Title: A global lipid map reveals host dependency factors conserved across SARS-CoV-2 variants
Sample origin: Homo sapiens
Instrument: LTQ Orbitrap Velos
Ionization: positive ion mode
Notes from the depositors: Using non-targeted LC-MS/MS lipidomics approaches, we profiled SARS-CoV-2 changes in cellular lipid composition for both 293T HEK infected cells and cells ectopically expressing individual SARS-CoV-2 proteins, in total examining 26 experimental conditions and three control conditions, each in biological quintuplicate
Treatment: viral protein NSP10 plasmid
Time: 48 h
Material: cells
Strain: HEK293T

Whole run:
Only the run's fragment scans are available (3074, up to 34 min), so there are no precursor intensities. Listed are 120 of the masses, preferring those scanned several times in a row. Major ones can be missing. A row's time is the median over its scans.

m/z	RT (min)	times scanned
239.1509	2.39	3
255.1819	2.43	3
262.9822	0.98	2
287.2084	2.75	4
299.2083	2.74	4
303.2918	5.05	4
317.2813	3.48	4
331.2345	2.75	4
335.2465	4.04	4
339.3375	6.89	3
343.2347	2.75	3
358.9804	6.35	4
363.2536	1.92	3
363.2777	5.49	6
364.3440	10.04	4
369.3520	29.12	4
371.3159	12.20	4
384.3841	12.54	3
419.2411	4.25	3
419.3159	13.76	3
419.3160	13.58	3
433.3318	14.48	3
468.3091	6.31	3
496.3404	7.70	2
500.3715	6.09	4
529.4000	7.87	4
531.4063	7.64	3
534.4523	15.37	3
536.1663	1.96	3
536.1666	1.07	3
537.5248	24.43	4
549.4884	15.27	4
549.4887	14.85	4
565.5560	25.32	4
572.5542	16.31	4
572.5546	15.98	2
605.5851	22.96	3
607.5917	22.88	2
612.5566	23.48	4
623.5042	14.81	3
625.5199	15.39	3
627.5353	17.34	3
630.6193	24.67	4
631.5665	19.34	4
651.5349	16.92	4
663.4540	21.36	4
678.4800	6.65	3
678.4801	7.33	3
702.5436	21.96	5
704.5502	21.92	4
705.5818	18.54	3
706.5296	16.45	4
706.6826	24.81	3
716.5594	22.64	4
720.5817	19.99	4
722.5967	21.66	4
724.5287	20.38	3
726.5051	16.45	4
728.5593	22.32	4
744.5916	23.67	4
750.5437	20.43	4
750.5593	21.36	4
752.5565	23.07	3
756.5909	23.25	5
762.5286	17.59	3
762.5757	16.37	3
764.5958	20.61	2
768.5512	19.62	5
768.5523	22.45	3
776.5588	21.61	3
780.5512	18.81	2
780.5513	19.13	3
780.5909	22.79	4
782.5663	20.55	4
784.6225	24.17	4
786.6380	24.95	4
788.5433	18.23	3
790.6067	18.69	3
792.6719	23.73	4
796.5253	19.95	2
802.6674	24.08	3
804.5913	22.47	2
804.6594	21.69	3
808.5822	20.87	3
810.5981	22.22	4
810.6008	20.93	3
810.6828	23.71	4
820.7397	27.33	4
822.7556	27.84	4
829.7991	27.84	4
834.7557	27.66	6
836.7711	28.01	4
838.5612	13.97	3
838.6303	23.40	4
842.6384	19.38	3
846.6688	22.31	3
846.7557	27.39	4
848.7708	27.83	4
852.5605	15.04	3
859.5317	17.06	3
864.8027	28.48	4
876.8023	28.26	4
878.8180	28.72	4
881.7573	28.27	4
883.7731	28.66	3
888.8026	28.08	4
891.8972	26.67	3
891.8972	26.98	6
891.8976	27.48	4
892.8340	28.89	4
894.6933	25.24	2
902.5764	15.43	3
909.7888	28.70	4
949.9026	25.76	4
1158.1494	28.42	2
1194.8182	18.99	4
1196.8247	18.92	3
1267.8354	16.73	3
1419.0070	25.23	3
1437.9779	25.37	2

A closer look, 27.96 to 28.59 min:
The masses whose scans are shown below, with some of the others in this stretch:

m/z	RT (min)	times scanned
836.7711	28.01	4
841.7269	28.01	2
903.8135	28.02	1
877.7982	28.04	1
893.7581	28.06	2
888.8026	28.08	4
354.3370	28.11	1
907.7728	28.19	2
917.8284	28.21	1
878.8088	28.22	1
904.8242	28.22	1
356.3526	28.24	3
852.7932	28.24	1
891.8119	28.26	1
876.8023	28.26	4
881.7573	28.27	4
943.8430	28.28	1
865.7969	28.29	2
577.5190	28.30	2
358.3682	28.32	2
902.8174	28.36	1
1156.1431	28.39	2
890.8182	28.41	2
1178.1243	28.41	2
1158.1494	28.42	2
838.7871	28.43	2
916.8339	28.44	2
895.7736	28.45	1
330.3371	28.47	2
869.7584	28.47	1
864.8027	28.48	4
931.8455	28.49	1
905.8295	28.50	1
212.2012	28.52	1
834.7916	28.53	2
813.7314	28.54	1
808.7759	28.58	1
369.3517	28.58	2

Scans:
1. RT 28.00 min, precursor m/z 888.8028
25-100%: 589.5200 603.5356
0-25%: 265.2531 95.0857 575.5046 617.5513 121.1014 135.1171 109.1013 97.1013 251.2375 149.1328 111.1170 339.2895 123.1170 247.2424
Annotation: triacylglycerol; TG 53:3; C56H102O6; [M+NH4]+. Only the total of carbons and double bonds is known.
Annotated peaks:
95.0857 C7H11+
97.1013 C7H13+
109.1013 C8H13+
111.1170 C8H15+
121.1014 C9H13+
123.1170 C9H15+
135.1171 C10H15+
149.1328 C11H17+
247.2424 C18H31+
251.2375 C17H31O+
265.2531 C18H33O+
339.2895 C21H39O3+
575.5046 C37H67O4+
589.5200 C38H69O4+
603.5356 C39H71O4+
617.5513 C40H73O4+

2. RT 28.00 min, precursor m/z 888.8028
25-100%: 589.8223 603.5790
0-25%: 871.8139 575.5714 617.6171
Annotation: Tentative composition C56H106NO6+. Much of the strong signal is not assigned to this ion.

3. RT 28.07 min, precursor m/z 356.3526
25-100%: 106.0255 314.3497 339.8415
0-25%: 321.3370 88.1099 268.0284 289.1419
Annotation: The ion is C22H46NO2+. Much of the strong signal is not assigned to this ion.

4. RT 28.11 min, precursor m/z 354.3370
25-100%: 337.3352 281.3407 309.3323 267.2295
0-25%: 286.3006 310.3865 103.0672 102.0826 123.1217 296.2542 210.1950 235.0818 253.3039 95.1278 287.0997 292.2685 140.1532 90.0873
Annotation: Ion C22H44NO2+, likely [M+H]+ of C22H43NO2; structure open. Much of the strong signal is not assigned to this ion.

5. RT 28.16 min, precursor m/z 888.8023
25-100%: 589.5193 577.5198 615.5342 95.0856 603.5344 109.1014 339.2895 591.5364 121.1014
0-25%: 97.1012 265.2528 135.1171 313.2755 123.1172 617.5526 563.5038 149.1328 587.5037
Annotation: [M+NH4]+ of TG 53:3, C56H102O6 (rule-based lipid annotation). Only the total of carbons and double bonds is known.
Annotated peaks:
95.0856 C7H11+
97.1012 C7H13+
109.1014 C8H13+
121.1014 C9H13+
123.1172 C9H15+
135.1171 C10H15+
149.1328 C11H17+
265.2528 C18H33O+
339.2895 C21H39O3+
563.5038 C36H67O4+
577.5198 C37H69O4+
587.5037 C38H67O4+
589.5193 C38H69O4+
591.5364 C38H71O4+
603.5344 C39H71O4+
615.5342 C40H71O4+
617.5526 C40H73O4+

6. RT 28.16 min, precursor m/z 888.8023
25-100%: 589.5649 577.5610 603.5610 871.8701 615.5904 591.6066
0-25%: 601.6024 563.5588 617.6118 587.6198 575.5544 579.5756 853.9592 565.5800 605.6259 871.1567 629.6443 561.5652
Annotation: Tentative composition C56H106NO6+.

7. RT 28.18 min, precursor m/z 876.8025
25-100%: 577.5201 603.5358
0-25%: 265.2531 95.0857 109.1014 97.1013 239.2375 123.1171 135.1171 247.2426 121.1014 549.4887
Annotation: Level 3: TG 52:2 | C55H102O6 | [M+NH4]+. Only the total of carbons and double bonds is known.
Annotated peaks:
95.0857 C7H11+
97.1013 C7H13+
109.1014 C8H13+
121.1014 C9H13+
123.1171 C9H15+
135.1171 C10H15+
239.2375 C16H31O+
247.2426 C18H31+
265.2531 C18H33O+
577.5201 C37H69O4+
603.5358 C39H71O4+

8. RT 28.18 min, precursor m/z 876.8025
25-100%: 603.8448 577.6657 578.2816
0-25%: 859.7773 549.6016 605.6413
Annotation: Tentative composition C55H106NO6+. Much of the strong signal is not assigned to this ion.

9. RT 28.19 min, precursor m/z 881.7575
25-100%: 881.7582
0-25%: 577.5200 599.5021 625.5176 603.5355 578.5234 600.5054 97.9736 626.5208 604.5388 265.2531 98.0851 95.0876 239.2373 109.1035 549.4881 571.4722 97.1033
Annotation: Elutes with scan 7, and the two masses fit one molecule, C55H102O6, as [M+NH4]+ there and [M+Na]+ here. That would make the ion C55H102NaO6+.
Annotated peaks:
239.2373 C16H31O+
265.2531 C18H33O+
577.5200 C37H69O4+
603.5355 C39H71O4+
625.5176 C39H70NaO4+
881.7582 C55H102NaO6+ precursor

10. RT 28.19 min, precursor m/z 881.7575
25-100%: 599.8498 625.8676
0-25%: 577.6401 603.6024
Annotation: Elutes with scan 7, and the two masses fit one molecule, C55H102O6, as [M+NH4]+ there and [M+Na]+ here. That would make the ion C55H102NaO6+.

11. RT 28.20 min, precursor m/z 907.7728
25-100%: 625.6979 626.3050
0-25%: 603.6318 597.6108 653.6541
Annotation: The ion is C57H104NaO6+. This scan alone may not settle the call. Much of the strong signal is not assigned to this ion.

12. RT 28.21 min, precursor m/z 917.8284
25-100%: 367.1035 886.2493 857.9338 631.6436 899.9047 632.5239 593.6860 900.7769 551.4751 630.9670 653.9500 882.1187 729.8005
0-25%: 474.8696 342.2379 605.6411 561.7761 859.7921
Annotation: Tentative composition C57H109N2O6+. Another ion of the same compound would help confirm this.

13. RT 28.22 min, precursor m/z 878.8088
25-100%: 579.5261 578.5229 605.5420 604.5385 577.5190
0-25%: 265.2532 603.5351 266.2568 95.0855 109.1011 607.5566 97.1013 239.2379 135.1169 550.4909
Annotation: Tentative composition C55H106NO6+. The selected precursor is its M+2 isotope peak.

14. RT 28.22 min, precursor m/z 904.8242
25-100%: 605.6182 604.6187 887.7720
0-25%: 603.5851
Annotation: Tentative composition C57H108NO6+. The selected precursor is its M+2 isotope peak.

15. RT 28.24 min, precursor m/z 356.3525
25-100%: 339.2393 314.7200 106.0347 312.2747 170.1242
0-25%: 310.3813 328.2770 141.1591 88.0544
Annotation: The ion is C22H46NO2+. Much of the strong signal is not assigned to this ion.

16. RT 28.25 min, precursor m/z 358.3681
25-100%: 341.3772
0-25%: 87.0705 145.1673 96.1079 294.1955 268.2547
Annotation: Tentative composition C22H48NO2+.

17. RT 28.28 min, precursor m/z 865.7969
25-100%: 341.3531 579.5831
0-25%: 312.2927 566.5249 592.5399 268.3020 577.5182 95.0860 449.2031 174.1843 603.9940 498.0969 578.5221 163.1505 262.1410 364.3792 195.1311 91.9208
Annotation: Tentative composition C53H105N2O6+. This scan alone may not settle the call. Confidence 0.77.
Annotated peaks:
95.0860 C7H11+
341.3531 C21H45N2O+
577.5182 C37H69O4+
579.5831 C37H75N2O2+

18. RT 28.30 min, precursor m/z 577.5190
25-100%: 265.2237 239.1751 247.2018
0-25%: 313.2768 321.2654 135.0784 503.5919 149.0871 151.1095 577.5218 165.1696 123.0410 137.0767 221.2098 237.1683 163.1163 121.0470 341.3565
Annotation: Tentative composition C37H69O4+. This scan alone may not settle the call. Much of the strong signal is not assigned to this ion.

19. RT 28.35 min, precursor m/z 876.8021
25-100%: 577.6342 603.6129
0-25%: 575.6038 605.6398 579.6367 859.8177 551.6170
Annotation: The ion is C55H106NO6+. This scan alone may not settle the call.

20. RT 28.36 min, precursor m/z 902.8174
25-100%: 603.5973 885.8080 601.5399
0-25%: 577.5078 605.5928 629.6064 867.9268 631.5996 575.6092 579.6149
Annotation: The ion is C57H108NO6+. Confidence 1.00.
Annotated peaks:
577.5078 C36H67NO4+•
601.5399 C36H73O6+
629.6064 C39H81O5+

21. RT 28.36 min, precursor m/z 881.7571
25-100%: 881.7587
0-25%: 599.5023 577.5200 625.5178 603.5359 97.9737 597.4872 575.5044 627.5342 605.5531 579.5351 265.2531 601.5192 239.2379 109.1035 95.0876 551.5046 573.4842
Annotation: Comes out with scan 7, and together they fit one molecule, C55H102O6, as [M+NH4]+ there and [M+Na]+ here. The ion is then C55H102NaO6+.
Annotated peaks:
239.2379 C16H31O+
265.2531 C18H33O+
551.5046 C35H67O4+
573.4842 C35H66NaO4+
575.5044 C37H67O4+
577.5200 C37H69O4+
597.4872 C37H66NaO4+
603.5359 C39H71O4+
605.5531 C39H73O4+
625.5178 C39H70NaO4+
881.7587 C55H102NaO6+ precursor

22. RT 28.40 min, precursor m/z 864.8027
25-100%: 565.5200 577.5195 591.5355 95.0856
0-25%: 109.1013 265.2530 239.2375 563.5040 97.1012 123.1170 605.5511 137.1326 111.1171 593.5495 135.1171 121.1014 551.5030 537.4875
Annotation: triacylglycerol; TG 51:1; C54H102O6; [M+NH4]+. Sum composition; the individual chains are not resolved.
Annotated peaks:
95.0856 C7H11+
97.1012 C7H13+
109.1013 C8H13+
111.1171 C8H15+
121.1014 C9H13+
123.1170 C9H15+
135.1171 C10H15+
137.1326 C10H17+
239.2375 C16H31O+
265.2530 C18H33O+
537.4875 C34H65O4+
551.5030 C35H67O4+
563.5040 C36H67O4+
565.5200 C36H69O4+
577.5195 C37H69O4+
591.5355 C38H71O4+
593.5495 C38H73O4+
605.5511 C39H73O4+

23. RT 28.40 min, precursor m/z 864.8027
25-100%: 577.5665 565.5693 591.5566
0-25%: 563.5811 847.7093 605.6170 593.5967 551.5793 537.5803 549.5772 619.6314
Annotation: The ion is C54H106NO6+. This scan alone may not settle the call.

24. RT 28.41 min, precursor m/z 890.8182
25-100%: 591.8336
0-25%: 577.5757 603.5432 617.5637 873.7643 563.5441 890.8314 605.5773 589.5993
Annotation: Tentative composition C56H108NO6+. This scan alone may not settle the call. Much of the strong signal is not assigned to this ion.

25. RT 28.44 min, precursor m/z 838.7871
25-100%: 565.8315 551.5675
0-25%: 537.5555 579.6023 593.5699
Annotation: Tentative composition C52H104NO6+. This scan alone may not settle the call. Much of the strong signal is not assigned to this ion.

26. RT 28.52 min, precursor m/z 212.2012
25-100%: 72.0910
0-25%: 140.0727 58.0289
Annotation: Tentative composition C13H26NO+. Much of the strong signal is not assigned to this ion.

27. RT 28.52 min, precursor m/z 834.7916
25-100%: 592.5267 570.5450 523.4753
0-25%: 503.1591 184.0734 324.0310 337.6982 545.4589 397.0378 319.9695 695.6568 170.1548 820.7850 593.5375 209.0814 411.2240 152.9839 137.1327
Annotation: Tentative composition C53H104NO5+.

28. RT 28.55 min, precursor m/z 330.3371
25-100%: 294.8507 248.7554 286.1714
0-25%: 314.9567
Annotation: The ion is C20H44NO2+. Much of the strong signal is not assigned to this ion.

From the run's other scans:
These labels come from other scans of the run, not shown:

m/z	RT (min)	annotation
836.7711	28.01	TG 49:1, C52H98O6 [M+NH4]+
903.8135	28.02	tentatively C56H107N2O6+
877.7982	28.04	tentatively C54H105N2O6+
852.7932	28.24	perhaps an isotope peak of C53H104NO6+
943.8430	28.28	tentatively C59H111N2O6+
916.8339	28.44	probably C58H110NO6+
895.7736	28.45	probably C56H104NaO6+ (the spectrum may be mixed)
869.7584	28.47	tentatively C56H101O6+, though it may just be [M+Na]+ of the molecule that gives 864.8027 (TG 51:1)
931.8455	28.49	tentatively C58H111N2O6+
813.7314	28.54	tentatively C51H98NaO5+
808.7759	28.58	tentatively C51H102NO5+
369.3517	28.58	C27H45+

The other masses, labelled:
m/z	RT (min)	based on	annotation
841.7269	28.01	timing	probably [M+Na]+ of the molecule that gives 836.7711 (TG 49:1)
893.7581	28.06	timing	probably [M+Na]+ of the molecule that gives 888.8026 (TG 53:3)
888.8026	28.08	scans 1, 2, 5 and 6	TG 53:3, C56H102O6 [M+NH4]+
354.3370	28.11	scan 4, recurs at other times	probably C22H43NO2 [M+H]+ (the spectrum may be mixed) (perhaps background, or a peak's tail)
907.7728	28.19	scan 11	probably C57H104NaO6+ (the spectrum may be mixed)
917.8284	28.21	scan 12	tentatively C57H109N2O6+
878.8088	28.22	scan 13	perhaps an isotope peak of C55H106NO6+
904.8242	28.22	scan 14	perhaps an isotope peak of C57H108NO6+
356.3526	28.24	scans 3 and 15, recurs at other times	probably C22H46NO2+ (the spectrum may be mixed) (perhaps background, or a peak's tail)
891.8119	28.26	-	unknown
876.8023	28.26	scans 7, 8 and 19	TG 52:2, C55H102O6 [M+NH4]+
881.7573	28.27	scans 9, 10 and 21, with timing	probably [M+Na]+ of the molecule that gives 876.8023 (TG 52:2)
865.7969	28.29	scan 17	tentatively C53H105N2O6+
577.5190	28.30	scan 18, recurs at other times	tentatively C37H69O4+ (the spectrum may be mixed) (perhaps background, or a peak's tail)
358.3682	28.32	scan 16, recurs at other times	tentatively C22H48NO2+ (perhaps background, or a peak's tail)
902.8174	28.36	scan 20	C57H108NO6+
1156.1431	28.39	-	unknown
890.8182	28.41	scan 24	tentatively C56H108NO6+ (the spectrum may be mixed)
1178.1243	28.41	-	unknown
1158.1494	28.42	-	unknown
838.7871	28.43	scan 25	tentatively C52H104NO6+ (the spectrum may be mixed)
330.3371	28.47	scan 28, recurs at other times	probably C20H44NO2+ (the spectrum may be mixed) (perhaps background, or a peak's tail)
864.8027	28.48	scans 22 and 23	TG 51:1, C54H102O6 [M+NH4]+
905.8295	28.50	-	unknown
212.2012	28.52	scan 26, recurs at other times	tentatively C13H26NO+ (the spectrum may be mixed) (perhaps background, or a peak's tail)
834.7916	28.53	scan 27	tentatively C53H104NO5+

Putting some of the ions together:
- At 28.01 min, 2 masses probably come from one molecule, TG 49:1 (C52H98O6): 836.7711 [M+NH4]+ and 841.7269 [M+Na]+.
- At 28.08 min, 2 masses probably come from one molecule, TG 53:3 (C56H102O6): 888.8026 [M+NH4]+ and 893.7581 [M+Na]+.
- At 28.26 min, 2 masses probably come from one molecule, TG 52:2 (C55H102O6): 876.8023 [M+NH4]+ and 881.7573 [M+Na]+.